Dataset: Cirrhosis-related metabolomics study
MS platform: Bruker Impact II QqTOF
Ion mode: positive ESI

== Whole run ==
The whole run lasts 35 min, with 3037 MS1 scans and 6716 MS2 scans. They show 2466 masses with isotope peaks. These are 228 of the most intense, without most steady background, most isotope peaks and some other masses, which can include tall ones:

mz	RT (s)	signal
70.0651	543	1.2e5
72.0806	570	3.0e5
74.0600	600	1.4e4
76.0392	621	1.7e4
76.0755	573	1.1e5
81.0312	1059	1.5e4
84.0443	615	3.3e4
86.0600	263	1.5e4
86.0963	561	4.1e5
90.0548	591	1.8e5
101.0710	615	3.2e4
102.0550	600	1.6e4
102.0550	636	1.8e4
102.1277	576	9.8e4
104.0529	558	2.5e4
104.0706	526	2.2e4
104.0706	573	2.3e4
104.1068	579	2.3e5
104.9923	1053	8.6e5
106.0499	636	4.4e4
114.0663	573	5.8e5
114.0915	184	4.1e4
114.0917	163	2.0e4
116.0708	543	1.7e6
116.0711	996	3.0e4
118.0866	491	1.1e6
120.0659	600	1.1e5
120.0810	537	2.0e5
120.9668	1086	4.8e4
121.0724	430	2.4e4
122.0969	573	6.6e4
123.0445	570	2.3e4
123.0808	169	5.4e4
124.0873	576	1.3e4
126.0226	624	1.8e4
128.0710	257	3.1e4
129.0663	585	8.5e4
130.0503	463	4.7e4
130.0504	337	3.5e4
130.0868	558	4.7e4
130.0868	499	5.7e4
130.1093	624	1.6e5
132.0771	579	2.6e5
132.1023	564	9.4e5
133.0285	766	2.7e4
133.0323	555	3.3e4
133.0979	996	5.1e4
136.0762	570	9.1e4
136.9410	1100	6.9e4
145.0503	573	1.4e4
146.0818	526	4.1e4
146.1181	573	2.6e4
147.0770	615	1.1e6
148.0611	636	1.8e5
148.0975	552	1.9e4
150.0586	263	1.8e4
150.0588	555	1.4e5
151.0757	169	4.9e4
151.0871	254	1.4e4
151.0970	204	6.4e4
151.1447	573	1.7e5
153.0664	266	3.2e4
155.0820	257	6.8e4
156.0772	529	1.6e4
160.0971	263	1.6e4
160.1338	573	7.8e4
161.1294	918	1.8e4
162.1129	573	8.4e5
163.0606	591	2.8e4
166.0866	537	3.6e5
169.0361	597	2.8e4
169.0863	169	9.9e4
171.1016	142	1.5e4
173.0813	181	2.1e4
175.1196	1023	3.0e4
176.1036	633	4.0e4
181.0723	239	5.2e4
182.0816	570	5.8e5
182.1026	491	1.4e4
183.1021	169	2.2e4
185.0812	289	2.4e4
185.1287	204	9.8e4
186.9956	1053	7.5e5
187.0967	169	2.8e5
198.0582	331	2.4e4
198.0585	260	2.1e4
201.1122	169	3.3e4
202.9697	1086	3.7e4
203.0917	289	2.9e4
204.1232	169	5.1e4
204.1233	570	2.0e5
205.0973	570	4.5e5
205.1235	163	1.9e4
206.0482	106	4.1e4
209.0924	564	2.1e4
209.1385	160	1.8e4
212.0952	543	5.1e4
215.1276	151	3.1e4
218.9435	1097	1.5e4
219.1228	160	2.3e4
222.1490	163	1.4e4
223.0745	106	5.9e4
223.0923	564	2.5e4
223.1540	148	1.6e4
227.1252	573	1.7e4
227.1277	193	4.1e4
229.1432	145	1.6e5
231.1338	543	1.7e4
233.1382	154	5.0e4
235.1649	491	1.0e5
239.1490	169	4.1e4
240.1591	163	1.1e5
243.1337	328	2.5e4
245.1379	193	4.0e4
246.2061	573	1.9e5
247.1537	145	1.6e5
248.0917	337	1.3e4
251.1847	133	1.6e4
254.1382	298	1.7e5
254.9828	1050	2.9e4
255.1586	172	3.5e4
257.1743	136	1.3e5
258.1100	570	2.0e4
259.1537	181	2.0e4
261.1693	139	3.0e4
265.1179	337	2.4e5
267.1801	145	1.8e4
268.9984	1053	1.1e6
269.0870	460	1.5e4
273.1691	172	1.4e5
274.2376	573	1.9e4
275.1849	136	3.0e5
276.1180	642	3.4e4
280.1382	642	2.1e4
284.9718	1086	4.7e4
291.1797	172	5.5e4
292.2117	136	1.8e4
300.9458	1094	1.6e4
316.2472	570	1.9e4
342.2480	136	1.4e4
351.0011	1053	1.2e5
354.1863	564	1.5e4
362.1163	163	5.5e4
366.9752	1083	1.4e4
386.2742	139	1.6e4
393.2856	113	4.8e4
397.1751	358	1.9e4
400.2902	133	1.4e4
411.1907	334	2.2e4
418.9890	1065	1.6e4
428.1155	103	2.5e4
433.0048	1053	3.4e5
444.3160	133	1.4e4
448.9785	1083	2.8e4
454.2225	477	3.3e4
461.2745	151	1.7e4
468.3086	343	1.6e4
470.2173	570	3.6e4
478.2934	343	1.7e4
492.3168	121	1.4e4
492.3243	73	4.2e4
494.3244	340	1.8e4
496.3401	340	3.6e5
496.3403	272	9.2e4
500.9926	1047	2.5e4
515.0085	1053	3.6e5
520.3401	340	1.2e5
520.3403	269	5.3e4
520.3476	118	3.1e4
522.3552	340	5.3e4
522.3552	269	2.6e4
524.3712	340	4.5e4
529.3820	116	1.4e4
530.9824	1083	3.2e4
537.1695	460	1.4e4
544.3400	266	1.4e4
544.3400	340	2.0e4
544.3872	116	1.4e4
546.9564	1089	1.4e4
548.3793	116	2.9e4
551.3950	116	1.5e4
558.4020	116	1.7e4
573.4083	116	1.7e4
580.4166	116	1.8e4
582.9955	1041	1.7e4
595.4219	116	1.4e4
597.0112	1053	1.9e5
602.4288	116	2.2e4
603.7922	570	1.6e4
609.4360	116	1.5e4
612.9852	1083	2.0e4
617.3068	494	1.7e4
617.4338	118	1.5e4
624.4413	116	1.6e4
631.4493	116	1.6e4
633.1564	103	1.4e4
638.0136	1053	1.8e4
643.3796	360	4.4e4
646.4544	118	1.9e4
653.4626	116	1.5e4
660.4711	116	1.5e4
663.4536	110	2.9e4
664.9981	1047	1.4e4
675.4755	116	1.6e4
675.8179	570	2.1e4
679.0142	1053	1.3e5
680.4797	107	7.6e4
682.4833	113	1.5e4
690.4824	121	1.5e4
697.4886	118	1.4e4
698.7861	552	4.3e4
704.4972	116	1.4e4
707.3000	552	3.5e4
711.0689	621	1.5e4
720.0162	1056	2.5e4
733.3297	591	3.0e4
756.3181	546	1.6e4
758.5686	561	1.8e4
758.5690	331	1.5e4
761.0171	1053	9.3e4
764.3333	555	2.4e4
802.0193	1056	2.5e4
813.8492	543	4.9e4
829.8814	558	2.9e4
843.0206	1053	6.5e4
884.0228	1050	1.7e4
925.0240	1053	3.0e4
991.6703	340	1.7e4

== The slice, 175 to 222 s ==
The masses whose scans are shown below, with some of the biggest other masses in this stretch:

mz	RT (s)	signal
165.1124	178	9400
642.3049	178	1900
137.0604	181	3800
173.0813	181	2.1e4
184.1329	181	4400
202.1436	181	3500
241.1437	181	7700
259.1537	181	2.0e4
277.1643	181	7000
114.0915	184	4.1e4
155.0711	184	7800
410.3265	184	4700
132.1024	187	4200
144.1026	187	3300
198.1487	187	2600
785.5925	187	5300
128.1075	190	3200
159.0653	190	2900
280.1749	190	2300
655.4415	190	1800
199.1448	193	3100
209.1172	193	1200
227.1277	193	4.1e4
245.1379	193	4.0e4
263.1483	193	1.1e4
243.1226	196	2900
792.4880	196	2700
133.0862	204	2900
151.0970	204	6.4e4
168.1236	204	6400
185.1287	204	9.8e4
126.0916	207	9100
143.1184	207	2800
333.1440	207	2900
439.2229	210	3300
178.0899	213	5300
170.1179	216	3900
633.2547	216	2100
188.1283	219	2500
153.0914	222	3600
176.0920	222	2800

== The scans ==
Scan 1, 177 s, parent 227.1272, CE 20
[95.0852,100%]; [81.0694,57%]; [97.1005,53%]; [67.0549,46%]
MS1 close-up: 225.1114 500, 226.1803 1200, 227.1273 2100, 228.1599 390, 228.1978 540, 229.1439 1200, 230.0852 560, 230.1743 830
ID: Ion formula probably C12H19O4+.
Peak assignments:
  m/z 67.0549 C5H7+
  m/z 81.0694 C6H9+
  m/z 95.0852 C7H11+
  m/z 97.1005 C7H13+

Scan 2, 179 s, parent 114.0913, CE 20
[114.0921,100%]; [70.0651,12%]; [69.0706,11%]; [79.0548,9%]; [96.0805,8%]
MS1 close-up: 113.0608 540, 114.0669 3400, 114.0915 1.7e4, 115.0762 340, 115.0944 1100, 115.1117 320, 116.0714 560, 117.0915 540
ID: Ion C6H12NO+, likely [M+H]+ of C6H11NO; structure open.
Peak assignments:
  m/z 69.0706 C5H9+ (loss of CH3NO)
  m/z 70.0651 C4H8N+ (loss of C2H4O)
  m/z 79.0548 C6H7+ (loss of H2O + NH3)
  m/z 96.0805 C6H10N+ (loss of H2O)
  m/z 114.0921 precursor
Ranked candidates for C6H13NO2 [M+H-H2O]+:
  Aminocaproic acid, NCCCCCC(=O)O, p=0.08
  Leucine, CC(C)CC(N)C(=O)O, p=0.03
  not listed, p=0.89

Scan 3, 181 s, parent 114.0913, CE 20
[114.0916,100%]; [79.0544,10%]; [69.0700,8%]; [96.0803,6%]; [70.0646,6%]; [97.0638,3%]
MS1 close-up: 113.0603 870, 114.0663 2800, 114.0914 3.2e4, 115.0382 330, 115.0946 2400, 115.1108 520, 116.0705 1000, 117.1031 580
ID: The ion is C6H12NO+.
Peak assignments:
  m/z 69.0700 C5H9+ (loss of CH3NO)
  m/z 70.0646 C4H8N+ (loss of C2H4O)
  m/z 79.0544 C6H7+ (loss of H2O + NH3)
  m/z 96.0803 C6H10N+ (loss of H2O)
  m/z 97.0638 C6H9O+ (loss of NH3)
  m/z 114.0916 precursor

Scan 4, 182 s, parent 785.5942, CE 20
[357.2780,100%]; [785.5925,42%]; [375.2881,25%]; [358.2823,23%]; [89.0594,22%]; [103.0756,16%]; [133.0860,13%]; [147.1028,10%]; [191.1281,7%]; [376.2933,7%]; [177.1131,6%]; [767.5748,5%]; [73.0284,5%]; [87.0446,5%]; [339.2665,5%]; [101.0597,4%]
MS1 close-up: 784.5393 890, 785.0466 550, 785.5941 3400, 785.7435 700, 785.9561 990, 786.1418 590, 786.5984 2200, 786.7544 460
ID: The ion is C48H81O8+. Likely class: Steroids and steroid derivatives.
Peak assignments:
  m/z 73.0284 C3H5O2+
  m/z 87.0446 C4H7O2+
  m/z 101.0597 C5H9O2+
  m/z 103.0756 C5H11O2+
  m/z 147.1028 C7H15O3+
  m/z 191.1281 C9H19O4+
  m/z 339.2665 C24H35O+
  m/z 357.2780 C24H37O2+
  m/z 375.2881 C24H39O3+
  m/z 767.5748 C48H79O7+ (loss of H2O)
  m/z 785.5925 precursor
Ranked candidates for C24H40O4 [2M+H]+:
  Deoxycholic acid, CC(CCC(=O)O)C1CCC2C3CCC4CC(O)CCC4(C)C3CC(O)C12C, p=0.24
  ChenoDeoxyCholic acid, CC(CCC(=O)O)C1CCC2C3C(O)CC4CC(O)CCC4(C)C3CCC12C, p=0.08
  CC(CCC(=O)O)C1CCC2C3CCC4CC(O)CCC4(C)C3C(O)CC12C, p=0.07
  CC(CCC(=O)O)C1CCC2C1C(C)CC1C2C(O)CC2CC(O)CCC21C, p=0.07
  Isodeoxycholic acid, CC(CCC(=O)O)C1CCC2C3C(O)CC4CCCCC4(C)C3CC(O)C12C, p=0.06
  not listed, p=0.48

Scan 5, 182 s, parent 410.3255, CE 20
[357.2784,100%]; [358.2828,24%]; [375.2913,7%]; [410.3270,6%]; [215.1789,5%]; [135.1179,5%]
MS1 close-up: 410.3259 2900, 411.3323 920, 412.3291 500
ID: Ion C24H44NO4+, likely [M+NH4]+ of C24H40O4; structure open. Likely class: Steroids and steroid derivatives.
Peak assignments:
  m/z 135.1179 C10H15+
  m/z 215.1789 C16H23+
  m/z 357.2784 C24H37O2+ (loss of 2 H2O + NH3)
  m/z 375.2913 C24H39O3+ (loss of H2O + NH3)
  m/z 410.3270 precursor
Ranked candidates for C24H40O4 [M+NH4]+:
  Deoxycholic acid, CC(CCC(=O)O)C1CCC2C3CCC4CC(O)CCC4(C)C3CC(O)C12C, p=0.20
  Hyodeoxycholic acid, CC(CCC(=O)O)C1CCC2C3CC(O)C4CC(O)CCC4(C)C3CCC12C, p=0.12
  ChenoDeoxyCholic acid, CC(CCC(=O)O)C1CCC2C3C(O)CC4CC(O)CCC4(C)C3CCC12C, p=0.08
  11beta,12beta-Dihydroxy-5beta-cholan-24-oic Acid, CC(CCC(=O)O)C1CCC2C3CCC4CCCCC4(C)C3C(O)C(O)C12C, p=0.07
  CC(CCC(=O)O)C1CCC2C3CCC4CC(O)CCC4(C)C3C(O)CC12C, p=0.06
  not listed, p=0.47

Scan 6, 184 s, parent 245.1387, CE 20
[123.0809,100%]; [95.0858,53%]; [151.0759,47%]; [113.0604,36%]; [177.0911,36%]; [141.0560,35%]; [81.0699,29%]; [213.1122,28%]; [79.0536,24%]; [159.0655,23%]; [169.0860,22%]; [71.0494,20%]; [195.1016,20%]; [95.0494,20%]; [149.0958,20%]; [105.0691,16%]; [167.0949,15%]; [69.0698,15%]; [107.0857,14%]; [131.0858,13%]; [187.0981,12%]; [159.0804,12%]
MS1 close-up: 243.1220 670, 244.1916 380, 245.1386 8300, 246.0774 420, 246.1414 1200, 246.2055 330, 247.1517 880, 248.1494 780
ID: Ion C12H21O5+, likely [M+H-H2O]+ of C12H22O6; structure open. This ion alone may not settle the call.
Peak assignments:
  m/z 69.0698 C5H9+
  m/z 71.0494 C4H7O+
  m/z 79.0536 C6H7+
  m/z 81.0699 C6H9+
  m/z 95.0494 C6H7O+
  m/z 95.0858 C7H11+
  m/z 105.0691 C8H9+
  m/z 107.0857 C8H11+
  m/z 113.0604 C6H9O2+
  m/z 123.0809 C8H11O+
  m/z 131.0858 C10H11+
  m/z 141.0560 C7H9O3+
  m/z 149.0958 C10H13O+
  m/z 151.0759 C9H11O2+
  m/z 159.0655 C7H11O4+ (loss of C5H10O)
  m/z 159.0804 C11H11O+
  m/z 169.0860 C9H13O3+ (loss of C3H8O2)
  m/z 177.0911 C11H13O2+
  m/z 187.0981 C9H15O4+ (loss of C3H6O)
  m/z 195.1016 C11H15O3+
  m/z 213.1122 C11H17O4+ (loss of CH4O)

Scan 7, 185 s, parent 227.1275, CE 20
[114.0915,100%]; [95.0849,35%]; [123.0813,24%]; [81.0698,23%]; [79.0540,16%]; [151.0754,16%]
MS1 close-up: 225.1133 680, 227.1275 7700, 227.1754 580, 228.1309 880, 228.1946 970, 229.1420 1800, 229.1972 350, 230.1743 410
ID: Comes out with scan 6, and the two masses fit one molecule, C12H22O6, as [M+H-H2O]+ there and [M+H-2H2O]+ here. The ion is then C12H19O4+.
Peak assignments:
  m/z 79.0540 C6H7+
  m/z 81.0698 C6H9+
  m/z 95.0849 C7H11+
  m/z 123.0813 C8H11O+
  m/z 151.0754 C9H11O2+ (loss of C3H8O2)

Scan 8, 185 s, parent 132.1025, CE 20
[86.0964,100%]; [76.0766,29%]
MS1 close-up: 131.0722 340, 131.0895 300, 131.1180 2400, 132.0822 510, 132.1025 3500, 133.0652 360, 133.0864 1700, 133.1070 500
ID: The ion is C6H14NO2+. This ion alone may not settle the call.
Peak assignments:
  m/z 76.0766 C3H10NO+ (loss of C3H4O)
  m/z 86.0964 C5H12N+ (loss of CH2O2)

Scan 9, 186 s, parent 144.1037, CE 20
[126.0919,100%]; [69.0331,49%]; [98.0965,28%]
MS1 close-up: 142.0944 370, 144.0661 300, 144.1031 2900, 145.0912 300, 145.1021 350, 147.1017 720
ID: The ion is C7H14NO2+.
Peak assignments:
  m/z 69.0331 C4H5O+ (loss of C3H9NO)
  m/z 98.0965 C6H12N+ (loss of CH2O2)
  m/z 126.0919 C7H12NO+ (loss of H2O)

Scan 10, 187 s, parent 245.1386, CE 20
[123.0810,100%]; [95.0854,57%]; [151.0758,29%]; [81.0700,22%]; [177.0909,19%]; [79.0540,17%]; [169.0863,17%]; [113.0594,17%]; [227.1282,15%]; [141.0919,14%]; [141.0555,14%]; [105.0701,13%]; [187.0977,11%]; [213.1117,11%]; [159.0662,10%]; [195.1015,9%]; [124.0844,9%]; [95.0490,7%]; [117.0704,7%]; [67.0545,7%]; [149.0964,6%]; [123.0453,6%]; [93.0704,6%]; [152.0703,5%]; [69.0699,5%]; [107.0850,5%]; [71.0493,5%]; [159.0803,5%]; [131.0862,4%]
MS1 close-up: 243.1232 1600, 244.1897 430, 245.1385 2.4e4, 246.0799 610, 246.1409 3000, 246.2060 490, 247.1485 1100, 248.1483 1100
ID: Ion C12H21O5+, likely [M+H]+ of C12H20O5; structure open.
Peak assignments:
  m/z 67.0545 C5H7+
  m/z 69.0699 C5H9+
  m/z 71.0493 C4H7O+
  m/z 79.0540 C6H7+
  m/z 81.0700 C6H9+
  m/z 93.0704 C7H9+
  m/z 95.0490 C6H7O+
  m/z 95.0854 C7H11+
  m/z 105.0701 C8H9+
  m/z 107.0850 C8H11+
  m/z 113.0594 C6H9O2+
  m/z 117.0704 C9H9+
  m/z 123.0453 C7H7O2+
  m/z 123.0810 C8H11O+
  m/z 131.0862 C10H11+
  m/z 141.0555 C7H9O3+
  m/z 141.0919 C8H13O2+
  m/z 149.0964 C10H13O+
  m/z 151.0758 C9H11O2+
  m/z 159.0662 C7H11O4+ (loss of C5H10O)
  m/z 159.0803 C11H11O+
  m/z 169.0863 C9H13O3+ (loss of C3H8O2)
  m/z 177.0909 C11H13O2+
  m/z 187.0977 C9H15O4+ (loss of C3H6O)
  m/z 195.1015 C11H15O3+
  m/z 213.1117 C11H17O4+ (loss of CH4O)
  m/z 227.1282 C12H19O4+ (loss of H2O)

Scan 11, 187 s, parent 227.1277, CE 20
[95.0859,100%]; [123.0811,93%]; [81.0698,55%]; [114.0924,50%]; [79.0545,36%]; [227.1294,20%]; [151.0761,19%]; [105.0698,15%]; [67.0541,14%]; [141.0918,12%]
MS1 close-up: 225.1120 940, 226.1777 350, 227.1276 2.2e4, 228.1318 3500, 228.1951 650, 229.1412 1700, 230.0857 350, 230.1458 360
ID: Appears at about the same time as scan 6, and the two masses fit one molecule, C12H22O6, as [M+H-H2O]+ there and [M+H-2H2O]+ here. That would make the ion C12H19O4+.
Peak assignments:
  m/z 67.0541 C5H7+
  m/z 79.0545 C6H7+
  m/z 81.0698 C6H9+
  m/z 95.0859 C7H11+
  m/z 105.0698 C8H9+
  m/z 123.0811 C8H11O+
  m/z 141.0918 C8H13O2+ (loss of C4H6O2)
  m/z 151.0761 C9H11O2+ (loss of C3H8O2)
  m/z 227.1294 precursor

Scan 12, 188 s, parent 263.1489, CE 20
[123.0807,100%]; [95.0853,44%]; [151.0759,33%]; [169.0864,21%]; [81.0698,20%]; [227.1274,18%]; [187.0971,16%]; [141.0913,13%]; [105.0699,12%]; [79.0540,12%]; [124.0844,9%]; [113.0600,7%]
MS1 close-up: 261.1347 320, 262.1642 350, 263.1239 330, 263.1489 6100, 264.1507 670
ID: Ion C12H23O6+, likely [M+H]+ of C12H22O6; structure open.
Peak assignments:
  m/z 79.0540 C6H7+
  m/z 81.0698 C6H9+
  m/z 95.0853 C7H11+
  m/z 105.0699 C8H9+
  m/z 113.0600 C6H9O2+
  m/z 123.0807 C8H11O+
  m/z 141.0913 C8H13O2+
  m/z 151.0759 C9H11O2+
  m/z 169.0864 C9H13O3+
  m/z 187.0971 C9H15O4+ (loss of C3H8O2)
  m/z 227.1274 C12H19O4+ (loss of 2 H2O)

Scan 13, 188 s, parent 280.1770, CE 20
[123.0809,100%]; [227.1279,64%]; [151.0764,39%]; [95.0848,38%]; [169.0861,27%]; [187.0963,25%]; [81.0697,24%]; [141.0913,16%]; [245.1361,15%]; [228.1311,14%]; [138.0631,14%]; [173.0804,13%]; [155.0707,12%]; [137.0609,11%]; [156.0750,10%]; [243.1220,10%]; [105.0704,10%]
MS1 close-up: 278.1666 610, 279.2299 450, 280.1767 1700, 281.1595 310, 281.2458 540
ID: Appears at about the same time as scan 12, and the two masses fit one molecule, C12H22O6, as [M+H]+ there and [M+NH4]+ here. So this ion is probably C12H26NO6+.
Peak assignments:
  m/z 81.0697 C6H9+
  m/z 95.0848 C7H11+
  m/z 105.0704 C8H9+
  m/z 123.0809 C8H11O+
  m/z 137.0609 C8H9O2+
  m/z 141.0913 C8H13O2+
  m/z 151.0764 C9H11O2+
  m/z 169.0861 C9H13O3+
  m/z 187.0963 C9H15O4+
  m/z 227.1279 C12H19O4+ (loss of 2 H2O + NH3)
  m/z 245.1361 C12H21O5+ (loss of H2O + NH3)

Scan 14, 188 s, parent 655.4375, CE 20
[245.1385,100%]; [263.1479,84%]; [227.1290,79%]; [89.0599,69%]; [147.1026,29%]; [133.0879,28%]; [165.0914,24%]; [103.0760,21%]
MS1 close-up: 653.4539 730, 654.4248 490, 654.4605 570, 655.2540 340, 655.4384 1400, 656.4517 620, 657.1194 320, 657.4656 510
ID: By mass alone: 89.0599 C4H9O2+. Often a marker: 89.0599 (polyethylene glycol unit); isomers are possible. Ranked ion formulas (unconfirmed): C36H63O10+ 0.10. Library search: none.

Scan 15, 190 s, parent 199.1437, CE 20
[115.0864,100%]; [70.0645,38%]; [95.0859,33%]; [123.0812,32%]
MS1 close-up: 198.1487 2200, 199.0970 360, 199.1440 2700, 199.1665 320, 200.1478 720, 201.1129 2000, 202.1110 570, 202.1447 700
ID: Ion formula probably C10H19N2O2+.
Peak assignments:
  m/z 70.0645 C4H8N+
  m/z 95.0859 C7H11+
  m/z 115.0864 C5H11N2O+ (loss of C5H8O)
  m/z 123.0812 C8H11O+ (loss of C2H8N2O)

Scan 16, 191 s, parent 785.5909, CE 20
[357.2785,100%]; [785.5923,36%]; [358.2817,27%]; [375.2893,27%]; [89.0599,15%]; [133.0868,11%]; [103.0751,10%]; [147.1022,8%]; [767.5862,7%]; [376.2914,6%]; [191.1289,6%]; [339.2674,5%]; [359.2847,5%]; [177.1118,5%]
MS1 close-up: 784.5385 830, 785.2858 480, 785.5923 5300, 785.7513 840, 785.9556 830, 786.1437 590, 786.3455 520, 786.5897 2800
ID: Appears at about the same time as scan 5, and together they fit one molecule, C24H40O4, as [M+NH4]+ there and [2M+H]+ here. The ion is then C48H81O8+.
Peak assignments:
  m/z 103.0751 C5H11O2+
  m/z 147.1022 C7H15O3+
  m/z 191.1289 C9H19O4+
  m/z 339.2674 C24H35O+
  m/z 357.2785 C24H37O2+
  m/z 375.2893 C24H39O3+
  m/z 767.5862 C48H79O7+ (loss of H2O)
  m/z 785.5923 precursor

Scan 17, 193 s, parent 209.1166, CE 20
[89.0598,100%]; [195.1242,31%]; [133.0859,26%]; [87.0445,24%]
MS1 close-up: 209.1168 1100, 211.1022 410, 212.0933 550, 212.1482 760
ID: Ion formula probably C12H17O3+.
Peak assignments:
  m/z 87.0445 C4H7O2+

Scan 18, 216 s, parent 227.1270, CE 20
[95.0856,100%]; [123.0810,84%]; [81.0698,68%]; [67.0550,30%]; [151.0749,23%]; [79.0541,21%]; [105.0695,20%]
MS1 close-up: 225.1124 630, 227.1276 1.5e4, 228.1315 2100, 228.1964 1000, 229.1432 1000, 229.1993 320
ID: This mass peaks at the same time as that of scan 6, and the two masses fit one molecule, C12H22O6, as [M+H-H2O]+ there and [M+H-2H2O]+ here. The ion is then C12H19O4+.
Peak assignments:
  m/z 67.0550 C5H7+
  m/z 79.0541 C6H7+
  m/z 81.0698 C6H9+
  m/z 95.0856 C7H11+
  m/z 105.0695 C8H9+
  m/z 123.0810 C8H11O+
  m/z 151.0749 C9H11O2+ (loss of C3H8O2)

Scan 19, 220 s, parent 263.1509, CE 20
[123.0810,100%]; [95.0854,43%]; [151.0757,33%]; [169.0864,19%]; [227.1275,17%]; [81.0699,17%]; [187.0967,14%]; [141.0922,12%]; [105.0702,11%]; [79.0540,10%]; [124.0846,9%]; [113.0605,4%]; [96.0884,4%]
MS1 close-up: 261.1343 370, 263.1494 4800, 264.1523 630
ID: Ion C12H23O6+, likely [M+H]+ of C12H22O6; structure open.
Peak assignments:
  m/z 79.0540 C6H7+
  m/z 81.0699 C6H9+
  m/z 95.0854 C7H11+
  m/z 105.0702 C8H9+
  m/z 113.0605 C6H9O2+
  m/z 123.0810 C8H11O+
  m/z 141.0922 C8H13O2+
  m/z 151.0757 C9H11O2+
  m/z 169.0864 C9H13O3+
  m/z 187.0967 C9H15O4+ (loss of C3H8O2)
  m/z 227.1275 C12H19O4+ (loss of 2 H2O)

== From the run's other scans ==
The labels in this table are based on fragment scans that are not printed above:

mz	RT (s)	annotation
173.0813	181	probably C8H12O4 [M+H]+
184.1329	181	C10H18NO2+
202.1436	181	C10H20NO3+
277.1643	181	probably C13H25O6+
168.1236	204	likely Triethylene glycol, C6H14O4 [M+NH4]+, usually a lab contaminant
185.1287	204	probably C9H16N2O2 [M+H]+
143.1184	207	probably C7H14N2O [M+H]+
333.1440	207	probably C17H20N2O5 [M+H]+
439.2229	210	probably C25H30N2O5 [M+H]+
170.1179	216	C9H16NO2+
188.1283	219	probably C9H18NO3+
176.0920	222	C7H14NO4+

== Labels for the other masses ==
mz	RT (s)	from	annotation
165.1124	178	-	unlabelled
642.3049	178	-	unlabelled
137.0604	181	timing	probably [M+H-2H2O]+ of the molecule that gives 173.0813 (C8H12O4)
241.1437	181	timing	probably [M+H-2H2O]+ of the molecule that gives 277.1643 (C13H24O6)
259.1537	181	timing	probably [M+H-H2O]+ of the molecule that gives 277.1643 (C13H24O6)
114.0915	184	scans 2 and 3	probably C6H11NO [M+H]+
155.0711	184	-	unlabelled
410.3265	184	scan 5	probably C24H40O4 [M+NH4]+
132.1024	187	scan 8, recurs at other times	probably C6H14NO2+ (perhaps background, or a peak's tail)
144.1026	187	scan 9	C7H14NO2+
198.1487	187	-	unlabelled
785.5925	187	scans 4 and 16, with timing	probably [2M+H]+ of the molecule that gives 410.3265 (C24H40O4)
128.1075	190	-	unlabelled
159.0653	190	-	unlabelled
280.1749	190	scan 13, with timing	probably [M+NH4]+ of the molecule that gives 263.1483 (C12H22O6)
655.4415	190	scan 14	unlabelled
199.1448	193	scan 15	tentatively C10H19N2O2+
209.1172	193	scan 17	tentatively C12H17O3+
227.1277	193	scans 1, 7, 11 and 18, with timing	probably [M+H-2H2O]+ of the molecule that gives 263.1483 (C12H22O6)
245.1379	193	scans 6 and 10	probably C12H22O6 [M+H-H2O]+, in a PEG-type series, so probably a contaminant
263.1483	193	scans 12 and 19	probably C12H22O6 [M+H]+
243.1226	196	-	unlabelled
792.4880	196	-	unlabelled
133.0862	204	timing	probably [M+H-H2O]+ of the molecule that gives 168.1236 (likely Triethylene glycol), usually a lab contaminant
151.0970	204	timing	probably [M+H]+ of the molecule that gives 168.1236 (likely Triethylene glycol), usually a lab contaminant
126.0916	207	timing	probably [M+H-NH3]+ of the molecule that gives 143.1184 (C7H14N2O)
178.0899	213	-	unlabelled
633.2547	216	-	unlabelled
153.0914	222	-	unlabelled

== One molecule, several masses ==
- At 181 s, 2 masses probably come from one molecule, C8H12O4: 173.0813 [M+H]+ and 137.0604 [M+H-2H2O]+.
- At 181 s, 3 masses probably come from one molecule, C13H24O6: 277.1643 [M+H]+, 259.1537 [M+H-H2O]+ and 241.1437 [M+H-2H2O]+.
- At 184 s, 2 masses probably come from one molecule, C24H40O4: 410.3265 [M+NH4]+ and 785.5925 [2M+H]+.
- At 193 s, 3 masses probably come from one molecule, C12H22O6: 263.1483 [M+H]+, 280.1749 [M+NH4]+ and 227.1277 [M+H-2H2O]+.
- At 204 s, 3 masses probably come from one molecule, likely Triethylene glycol (C6H14O4), usually a lab contaminant: 168.1236 [M+NH4]+, 151.0970 [M+H]+ and 133.0862 [M+H-H2O]+.
- At 207 s, 2 masses probably come from one molecule, C7H14N2O: 143.1184 [M+H]+ and 126.0916 [M+H-NH3]+.